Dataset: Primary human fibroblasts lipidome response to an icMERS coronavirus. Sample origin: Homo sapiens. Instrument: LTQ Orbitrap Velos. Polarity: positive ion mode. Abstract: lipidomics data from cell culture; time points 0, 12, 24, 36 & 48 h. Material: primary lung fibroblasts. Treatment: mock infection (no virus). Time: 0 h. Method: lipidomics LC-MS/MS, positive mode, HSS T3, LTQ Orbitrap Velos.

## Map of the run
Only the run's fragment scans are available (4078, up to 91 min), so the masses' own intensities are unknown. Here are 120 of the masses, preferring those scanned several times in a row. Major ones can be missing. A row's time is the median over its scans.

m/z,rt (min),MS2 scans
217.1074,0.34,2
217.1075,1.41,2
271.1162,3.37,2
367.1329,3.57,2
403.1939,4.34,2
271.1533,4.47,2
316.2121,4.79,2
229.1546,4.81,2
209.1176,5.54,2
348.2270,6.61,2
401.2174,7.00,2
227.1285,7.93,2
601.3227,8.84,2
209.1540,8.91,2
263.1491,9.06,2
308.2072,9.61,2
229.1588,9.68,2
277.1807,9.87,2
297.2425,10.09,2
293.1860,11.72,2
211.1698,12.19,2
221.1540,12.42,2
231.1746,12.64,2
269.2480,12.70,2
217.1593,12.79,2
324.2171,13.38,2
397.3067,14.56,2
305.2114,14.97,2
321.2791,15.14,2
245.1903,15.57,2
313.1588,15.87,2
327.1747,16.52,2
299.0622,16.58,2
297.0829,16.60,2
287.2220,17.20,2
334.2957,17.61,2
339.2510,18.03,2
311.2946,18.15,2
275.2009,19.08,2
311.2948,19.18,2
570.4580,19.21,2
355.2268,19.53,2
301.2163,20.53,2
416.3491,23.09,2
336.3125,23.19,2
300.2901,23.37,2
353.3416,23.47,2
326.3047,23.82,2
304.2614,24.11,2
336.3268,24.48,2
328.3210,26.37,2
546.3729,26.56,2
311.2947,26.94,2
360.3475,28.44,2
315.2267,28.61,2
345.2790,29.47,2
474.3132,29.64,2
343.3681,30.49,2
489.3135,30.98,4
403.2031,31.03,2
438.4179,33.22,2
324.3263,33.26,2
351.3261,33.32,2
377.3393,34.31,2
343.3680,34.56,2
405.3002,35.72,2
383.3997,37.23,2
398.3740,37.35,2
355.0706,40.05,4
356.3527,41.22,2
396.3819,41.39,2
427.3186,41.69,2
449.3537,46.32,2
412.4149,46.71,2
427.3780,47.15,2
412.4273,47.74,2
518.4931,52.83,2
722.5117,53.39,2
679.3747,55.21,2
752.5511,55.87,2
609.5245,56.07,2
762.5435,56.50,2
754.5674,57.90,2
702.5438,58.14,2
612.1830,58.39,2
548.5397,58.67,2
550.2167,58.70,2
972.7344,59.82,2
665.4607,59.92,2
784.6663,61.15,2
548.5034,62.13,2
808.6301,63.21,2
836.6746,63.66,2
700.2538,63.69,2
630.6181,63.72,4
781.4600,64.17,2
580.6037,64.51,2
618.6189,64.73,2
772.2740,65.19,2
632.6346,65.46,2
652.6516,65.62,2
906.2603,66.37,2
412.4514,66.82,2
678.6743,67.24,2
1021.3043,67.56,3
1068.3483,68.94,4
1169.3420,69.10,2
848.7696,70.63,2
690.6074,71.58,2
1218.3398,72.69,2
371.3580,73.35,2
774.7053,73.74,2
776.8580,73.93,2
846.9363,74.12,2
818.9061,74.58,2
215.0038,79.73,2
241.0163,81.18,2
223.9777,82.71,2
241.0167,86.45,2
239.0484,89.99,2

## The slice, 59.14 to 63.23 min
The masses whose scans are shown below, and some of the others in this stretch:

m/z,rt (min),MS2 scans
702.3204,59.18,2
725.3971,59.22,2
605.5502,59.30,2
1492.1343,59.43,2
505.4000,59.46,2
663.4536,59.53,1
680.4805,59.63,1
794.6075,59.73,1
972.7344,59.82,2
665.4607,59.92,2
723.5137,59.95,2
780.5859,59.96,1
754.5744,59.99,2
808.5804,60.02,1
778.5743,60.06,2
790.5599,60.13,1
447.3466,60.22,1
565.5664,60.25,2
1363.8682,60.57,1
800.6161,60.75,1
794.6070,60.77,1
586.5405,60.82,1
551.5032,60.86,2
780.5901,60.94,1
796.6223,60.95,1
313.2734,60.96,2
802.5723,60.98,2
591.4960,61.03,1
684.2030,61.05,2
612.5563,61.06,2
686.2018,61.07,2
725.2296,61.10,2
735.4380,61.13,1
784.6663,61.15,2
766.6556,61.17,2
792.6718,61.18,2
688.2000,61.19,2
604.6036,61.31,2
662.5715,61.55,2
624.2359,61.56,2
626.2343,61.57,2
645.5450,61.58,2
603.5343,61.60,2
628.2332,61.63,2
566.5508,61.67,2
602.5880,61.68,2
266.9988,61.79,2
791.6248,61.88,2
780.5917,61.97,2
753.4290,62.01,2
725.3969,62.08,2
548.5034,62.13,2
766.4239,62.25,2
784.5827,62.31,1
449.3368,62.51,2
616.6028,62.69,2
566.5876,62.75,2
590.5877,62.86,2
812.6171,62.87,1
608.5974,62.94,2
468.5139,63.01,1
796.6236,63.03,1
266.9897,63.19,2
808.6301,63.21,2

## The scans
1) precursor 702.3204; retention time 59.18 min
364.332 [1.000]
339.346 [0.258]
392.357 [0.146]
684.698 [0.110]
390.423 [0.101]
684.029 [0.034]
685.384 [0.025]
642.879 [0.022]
Formula candidates: C31H54NNaO13P+, score 0.33.

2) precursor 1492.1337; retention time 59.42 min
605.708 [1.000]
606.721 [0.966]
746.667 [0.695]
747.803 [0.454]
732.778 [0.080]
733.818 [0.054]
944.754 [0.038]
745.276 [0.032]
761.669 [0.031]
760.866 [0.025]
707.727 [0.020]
Ion formula probably C82H161N2O16P2+. This ion alone may not settle the call. Much of the strong signal is not assigned to this ion.

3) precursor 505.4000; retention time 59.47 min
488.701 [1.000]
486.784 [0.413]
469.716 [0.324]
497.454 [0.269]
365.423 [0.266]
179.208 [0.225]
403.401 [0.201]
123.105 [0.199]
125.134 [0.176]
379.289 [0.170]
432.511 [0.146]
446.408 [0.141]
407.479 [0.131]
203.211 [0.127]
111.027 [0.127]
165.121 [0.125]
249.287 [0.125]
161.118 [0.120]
Ion formula probably C30H53N2O4+. A better scan would help confirm this. Much of the strong signal is not assigned to this ion.

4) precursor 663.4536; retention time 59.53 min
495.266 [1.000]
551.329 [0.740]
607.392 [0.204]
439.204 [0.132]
Likely Tris(2,4-di-tert-butylphenyl)phosphate, CC(C)(C)c1ccc(OP(=O)(Oc2ccc(C(C)(C)C)cc2C(C)(C)C)Oc2ccc(C(C)(C)C)cc2C(C)(C)C)c(C(C)(C)C)c1 (C42H63O4P, [M+H]+).
Peak formulas, by exact mass: 439.204 = C26H32O4P+ | 495.266 = C30H40O4P+ | 551.329 = C34H48O4P+ | 607.392 = C38H56O4P+ (C4H8 lost)
Ranked candidates for C42H63O4P [M+H]+: 0.80 Tris(2,4-di-tert-butylphenyl)phosphate, CC(C)(C)c1ccc(OP(=O)(Oc2ccc(C(C)(C)C)cc2C(C)(C)C)Oc2ccc(C(C)(C)C)cc2C(C)(C)C)c(C(C)(C)C)c1 | 0.04 tris(3,5-ditert-butylphenyl) phosphate, CC(C)(C)c1cc(OP(=O)(Oc2cc(C(C)(C)C)cc(C(C)(C)C)c2)Oc2cc(C(C)(C)C)cc(C(C)(C)C)c2)cc(C(C)(C)C)c1 | 0.16 something else

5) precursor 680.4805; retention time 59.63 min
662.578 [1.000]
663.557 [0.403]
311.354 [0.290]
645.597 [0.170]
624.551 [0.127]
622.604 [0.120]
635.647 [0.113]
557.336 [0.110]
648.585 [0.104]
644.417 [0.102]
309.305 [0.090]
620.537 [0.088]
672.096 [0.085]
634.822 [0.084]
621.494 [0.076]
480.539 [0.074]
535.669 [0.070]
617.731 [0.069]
Ion formula probably C42H67NO4P+. This ion alone may not settle the call. Much of the strong signal is not assigned to this ion.

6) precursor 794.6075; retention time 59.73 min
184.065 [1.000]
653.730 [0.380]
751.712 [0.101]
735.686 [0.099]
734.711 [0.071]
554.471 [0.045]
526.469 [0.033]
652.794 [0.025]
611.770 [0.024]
A weak lead: PC 38:3, C46H86NO8P, [M+H-H2O]+.
Peak formulas, by exact mass: 554.471 = C33H65NO3P+

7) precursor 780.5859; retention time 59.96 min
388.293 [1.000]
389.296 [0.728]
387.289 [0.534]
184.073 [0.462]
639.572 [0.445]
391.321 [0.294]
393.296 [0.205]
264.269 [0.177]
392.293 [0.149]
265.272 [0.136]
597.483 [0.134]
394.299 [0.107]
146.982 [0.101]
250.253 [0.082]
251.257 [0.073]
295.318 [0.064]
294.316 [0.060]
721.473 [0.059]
Ion formula probably C45H81NO7P+. The selected precursor is its M+2 isotope peak.

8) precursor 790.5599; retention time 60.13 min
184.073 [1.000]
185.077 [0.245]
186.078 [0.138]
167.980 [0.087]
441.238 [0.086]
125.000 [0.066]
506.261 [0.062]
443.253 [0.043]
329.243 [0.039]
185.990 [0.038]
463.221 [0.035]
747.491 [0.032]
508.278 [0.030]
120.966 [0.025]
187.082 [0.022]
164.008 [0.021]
A weak lead: PS 36:1, C42H80NO10P, [M+H]+. The call may need more than this one scan.
Peak formulas, by exact mass: 125.000 = C2H6O4P+ | 184.073 = C5H15NO4P+

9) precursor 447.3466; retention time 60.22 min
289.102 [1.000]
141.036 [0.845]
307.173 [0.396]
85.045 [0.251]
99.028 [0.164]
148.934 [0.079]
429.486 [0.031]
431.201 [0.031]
Ion formula probably C28H47O4+. A better scan would help confirm this. Much of the strong signal is not assigned to this ion.

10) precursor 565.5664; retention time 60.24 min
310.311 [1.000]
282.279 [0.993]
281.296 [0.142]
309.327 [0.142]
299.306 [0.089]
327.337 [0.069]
[M+H]+ of C36H72N2O2; a weak lead is N-[2-(hexadecanoylamino)ethyl]octadecanamide, CCCCCCCCCCCCCCCCCC(=O)NCCNC(=O)CCCCCCCCCCCCCCC or something close to it. Likely class: Fatty Acyls.
Peak formulas, by exact mass: 281.296 = C18H37N2+ | 282.279 = C18H36NO+ | 299.306 = C18H39N2O+ | 309.327 = C20H41N2+ | 310.311 = C20H40NO+ | 327.337 = C20H43N2O+
Ranked candidates for C36H72N2O2 [M+H]+: 0.47 N-[2-(hexadecanoylamino)ethyl]octadecanamide, CCCCCCCCCCCCCCCCCC(=O)NCCNC(=O)CCCCCCCCCCCCCCC | 0.53 something else

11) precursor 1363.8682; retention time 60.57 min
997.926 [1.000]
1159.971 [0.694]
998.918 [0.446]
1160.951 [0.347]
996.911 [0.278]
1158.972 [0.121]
[M+Na]+ of C68H126N2O23; a weak lead is CCCCCCCCCCCCCC=CC(O)C(COC1OC(CO)C(OC2OC(CO)C(OC3OC(CO)C(O)C(O)C3NC(C)=O)C(OC3OC(CO)C(O)C(O)C3O)C2O)C(O)C1O)NC(=O)CCCCCCCCCCCCCCCCCCCCCCC or something close to it. The selected precursor is its M+2 isotope peak.

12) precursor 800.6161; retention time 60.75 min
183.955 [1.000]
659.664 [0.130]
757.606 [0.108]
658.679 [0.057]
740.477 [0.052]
Ion formula probably C45H87NO8P+. Likely class: Glycerophospholipids.

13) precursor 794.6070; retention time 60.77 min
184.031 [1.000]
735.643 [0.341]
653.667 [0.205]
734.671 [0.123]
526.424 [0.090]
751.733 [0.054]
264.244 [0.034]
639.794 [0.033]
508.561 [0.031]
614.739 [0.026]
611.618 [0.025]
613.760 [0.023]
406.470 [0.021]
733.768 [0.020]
C46H85NO7P+; most likely C46H84NO7P as [M+H]+. No structure assigned.

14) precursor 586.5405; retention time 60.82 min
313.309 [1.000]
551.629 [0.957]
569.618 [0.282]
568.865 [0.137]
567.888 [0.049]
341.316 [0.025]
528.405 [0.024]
Ion formula probably C35H72NO5+. A better scan would help confirm this. Much of the strong signal is not assigned to this ion.

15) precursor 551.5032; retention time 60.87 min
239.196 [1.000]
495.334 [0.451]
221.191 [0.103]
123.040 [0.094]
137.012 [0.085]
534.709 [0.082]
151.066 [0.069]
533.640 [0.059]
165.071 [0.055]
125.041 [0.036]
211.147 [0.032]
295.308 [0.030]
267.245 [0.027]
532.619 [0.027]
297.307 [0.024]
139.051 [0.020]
Ion formula probably C35H67O4+. A better scan would help confirm this. Much of the strong signal is not assigned to this ion.

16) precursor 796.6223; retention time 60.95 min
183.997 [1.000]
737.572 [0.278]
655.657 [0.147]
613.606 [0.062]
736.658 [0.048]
Ion formula probably C46H87NO7P+. A better scan would help confirm this. Much of the strong signal is not assigned to this ion.

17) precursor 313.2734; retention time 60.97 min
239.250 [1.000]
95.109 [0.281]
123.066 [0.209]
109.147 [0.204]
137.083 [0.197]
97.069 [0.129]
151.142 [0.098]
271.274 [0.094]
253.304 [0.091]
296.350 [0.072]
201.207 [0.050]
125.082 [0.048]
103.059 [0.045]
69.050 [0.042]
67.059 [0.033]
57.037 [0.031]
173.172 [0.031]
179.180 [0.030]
Composition C19H37O3+; not identified further. A better scan would help confirm this. Much of the strong signal is not assigned to this ion.

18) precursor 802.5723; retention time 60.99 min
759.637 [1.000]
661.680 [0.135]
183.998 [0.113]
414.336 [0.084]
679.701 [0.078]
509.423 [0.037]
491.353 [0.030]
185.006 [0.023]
Ion formula probably C45H82NNaO7P+. A better scan would help confirm this. Much of the strong signal is not assigned to this ion.

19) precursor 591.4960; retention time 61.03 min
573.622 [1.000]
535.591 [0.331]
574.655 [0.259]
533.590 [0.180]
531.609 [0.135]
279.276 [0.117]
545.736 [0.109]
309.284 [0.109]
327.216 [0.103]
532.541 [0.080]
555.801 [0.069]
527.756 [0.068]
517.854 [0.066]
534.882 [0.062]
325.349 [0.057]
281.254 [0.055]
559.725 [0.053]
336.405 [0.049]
Composition C35H68NaO5+; not identified further. A better scan would help confirm this.

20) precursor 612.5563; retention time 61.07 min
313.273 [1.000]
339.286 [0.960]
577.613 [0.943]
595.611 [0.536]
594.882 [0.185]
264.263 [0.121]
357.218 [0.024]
C37H74NO5+; most likely C37H70O5 as [M+NH4]+. No structure assigned. Much of the strong signal is not assigned to this ion.

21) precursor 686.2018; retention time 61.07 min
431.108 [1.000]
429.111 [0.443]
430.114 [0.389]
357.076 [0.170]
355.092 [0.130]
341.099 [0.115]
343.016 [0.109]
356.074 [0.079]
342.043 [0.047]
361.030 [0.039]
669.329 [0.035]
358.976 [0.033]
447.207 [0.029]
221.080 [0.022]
Reads as siloxane background ion. A better scan would help confirm this.

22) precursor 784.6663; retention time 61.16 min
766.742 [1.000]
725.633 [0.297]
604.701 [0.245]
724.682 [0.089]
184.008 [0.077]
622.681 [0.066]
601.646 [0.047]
Composition C46H90NO8+; not identified further. A better scan would help confirm this. Much of the strong signal is not assigned to this ion.

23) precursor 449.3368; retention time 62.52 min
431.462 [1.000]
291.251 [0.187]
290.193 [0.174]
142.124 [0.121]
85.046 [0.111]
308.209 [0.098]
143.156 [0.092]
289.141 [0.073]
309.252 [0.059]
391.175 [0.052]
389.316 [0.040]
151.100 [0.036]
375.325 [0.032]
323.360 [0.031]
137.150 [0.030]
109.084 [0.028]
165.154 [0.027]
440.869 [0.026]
Ion formula probably C26H45N2O4+. A better scan would help confirm this. Much of the strong signal is not assigned to this ion.

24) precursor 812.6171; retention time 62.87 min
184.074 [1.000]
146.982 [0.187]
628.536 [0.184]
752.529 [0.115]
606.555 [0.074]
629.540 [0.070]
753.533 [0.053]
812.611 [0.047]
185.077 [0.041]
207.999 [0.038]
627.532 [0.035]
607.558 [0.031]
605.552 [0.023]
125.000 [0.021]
C46H87NO8P+; most likely C46H86NO8P as [M+H]+. No structure assigned.
Peak formulas, by exact mass: 184.074 = C5H15NO4P+ | 812.611 = precursor

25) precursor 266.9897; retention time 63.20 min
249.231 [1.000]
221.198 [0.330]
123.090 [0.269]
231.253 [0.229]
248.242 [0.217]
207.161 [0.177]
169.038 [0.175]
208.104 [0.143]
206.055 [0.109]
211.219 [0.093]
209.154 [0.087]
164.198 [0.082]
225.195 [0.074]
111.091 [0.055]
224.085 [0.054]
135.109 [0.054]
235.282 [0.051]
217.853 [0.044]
Reads as inorganic or metal-containing ion. A better scan would help confirm this.

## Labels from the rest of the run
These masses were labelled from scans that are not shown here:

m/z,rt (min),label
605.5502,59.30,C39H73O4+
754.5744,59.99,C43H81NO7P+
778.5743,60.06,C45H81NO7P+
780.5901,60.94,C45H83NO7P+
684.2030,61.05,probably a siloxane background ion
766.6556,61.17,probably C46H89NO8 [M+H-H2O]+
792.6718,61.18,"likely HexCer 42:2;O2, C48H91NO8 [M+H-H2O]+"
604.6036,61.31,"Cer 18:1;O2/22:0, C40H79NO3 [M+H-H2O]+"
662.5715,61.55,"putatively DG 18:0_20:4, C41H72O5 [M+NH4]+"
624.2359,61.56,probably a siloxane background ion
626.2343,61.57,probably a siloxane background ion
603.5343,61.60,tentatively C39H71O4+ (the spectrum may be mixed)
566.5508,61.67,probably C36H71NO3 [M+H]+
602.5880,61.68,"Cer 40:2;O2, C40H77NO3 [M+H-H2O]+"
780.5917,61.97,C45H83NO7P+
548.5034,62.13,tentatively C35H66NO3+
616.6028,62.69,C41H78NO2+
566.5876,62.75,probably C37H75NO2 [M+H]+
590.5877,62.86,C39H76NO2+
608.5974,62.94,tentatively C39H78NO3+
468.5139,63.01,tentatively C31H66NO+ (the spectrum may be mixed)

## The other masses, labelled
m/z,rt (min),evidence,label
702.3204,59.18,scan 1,unassigned
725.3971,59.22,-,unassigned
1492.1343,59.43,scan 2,tentatively C82H161N2O16P2+ (the spectrum may be mixed)
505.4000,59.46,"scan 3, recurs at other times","tentatively C30H53N2O4+ (the spectrum may be mixed) (perhaps background, or a peak's tail)"
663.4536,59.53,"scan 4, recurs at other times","likely Tris(2,4-di-tert-butylphenyl)phosphate, C42H63O4P [M+H]+, usually a lab contaminant (perhaps background, or a peak's tail)"
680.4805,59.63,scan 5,tentatively C42H67NO4P+ (the spectrum may be mixed)
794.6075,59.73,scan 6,"tentatively PC 38:3, C46H86NO8P [M+H-H2O]+"
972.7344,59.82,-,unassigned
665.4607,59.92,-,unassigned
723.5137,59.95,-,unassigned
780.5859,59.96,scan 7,perhaps an isotope peak of C45H81NO7P+
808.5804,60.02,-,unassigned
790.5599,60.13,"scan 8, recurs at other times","tentatively PS 36:1, C42H80NO10P [M+H]+ (perhaps background, or a peak's tail)"
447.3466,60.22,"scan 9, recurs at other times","tentatively C28H47O4+ (the spectrum may be mixed) (perhaps background, or a peak's tail)"
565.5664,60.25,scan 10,"tentatively N-[2-(hexadecanoylamino)ethyl]octadecanamide or an isomer, C36H72N2O2 [M+H]+, usually a lab contaminant"
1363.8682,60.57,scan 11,perhaps an isotope peak of C68H126N2NaO23+
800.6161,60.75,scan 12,tentatively C45H87NO8P+
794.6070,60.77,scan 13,probably C46H84NO7P [M+H]+
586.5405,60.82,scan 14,tentatively C35H72NO5+ (the spectrum may be mixed)
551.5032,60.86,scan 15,tentatively C35H67O4+ (the spectrum may be mixed)
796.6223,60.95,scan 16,tentatively C46H87NO7P+ (the spectrum may be mixed)
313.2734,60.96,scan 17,probably C19H37O3+ (the spectrum may be mixed)
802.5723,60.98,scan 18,tentatively C45H82NNaO7P+ (the spectrum may be mixed)
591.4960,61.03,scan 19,probably C35H68NaO5+
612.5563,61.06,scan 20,probably C37H70O5 [M+NH4]+ (the spectrum may be mixed)
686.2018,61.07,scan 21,probably a siloxane background ion
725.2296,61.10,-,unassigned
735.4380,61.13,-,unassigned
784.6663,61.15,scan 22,probably C46H90NO8+ (the spectrum may be mixed)
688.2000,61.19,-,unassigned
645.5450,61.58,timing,probably [M+H]+ of the molecule that gives 662.5715 (putatively DG 18:0_20:4)
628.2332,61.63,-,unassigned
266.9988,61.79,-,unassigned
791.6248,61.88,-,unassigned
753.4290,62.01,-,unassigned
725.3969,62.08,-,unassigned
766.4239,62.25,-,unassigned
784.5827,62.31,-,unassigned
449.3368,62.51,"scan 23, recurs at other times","tentatively C26H45N2O4+ (the spectrum may be mixed) (perhaps background, or a peak's tail)"
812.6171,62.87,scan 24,probably C46H86NO8P [M+H]+
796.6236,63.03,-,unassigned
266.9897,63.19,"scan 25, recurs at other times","probably an inorganic or metal-containing ion (perhaps background, or a peak's tail)"
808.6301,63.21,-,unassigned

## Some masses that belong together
- At 61.55 min, 2 masses probably come from one molecule, putatively DG 18:0_20:4 (C41H72O5): 662.5715 [M+NH4]+ and 645.5450 [M+H]+.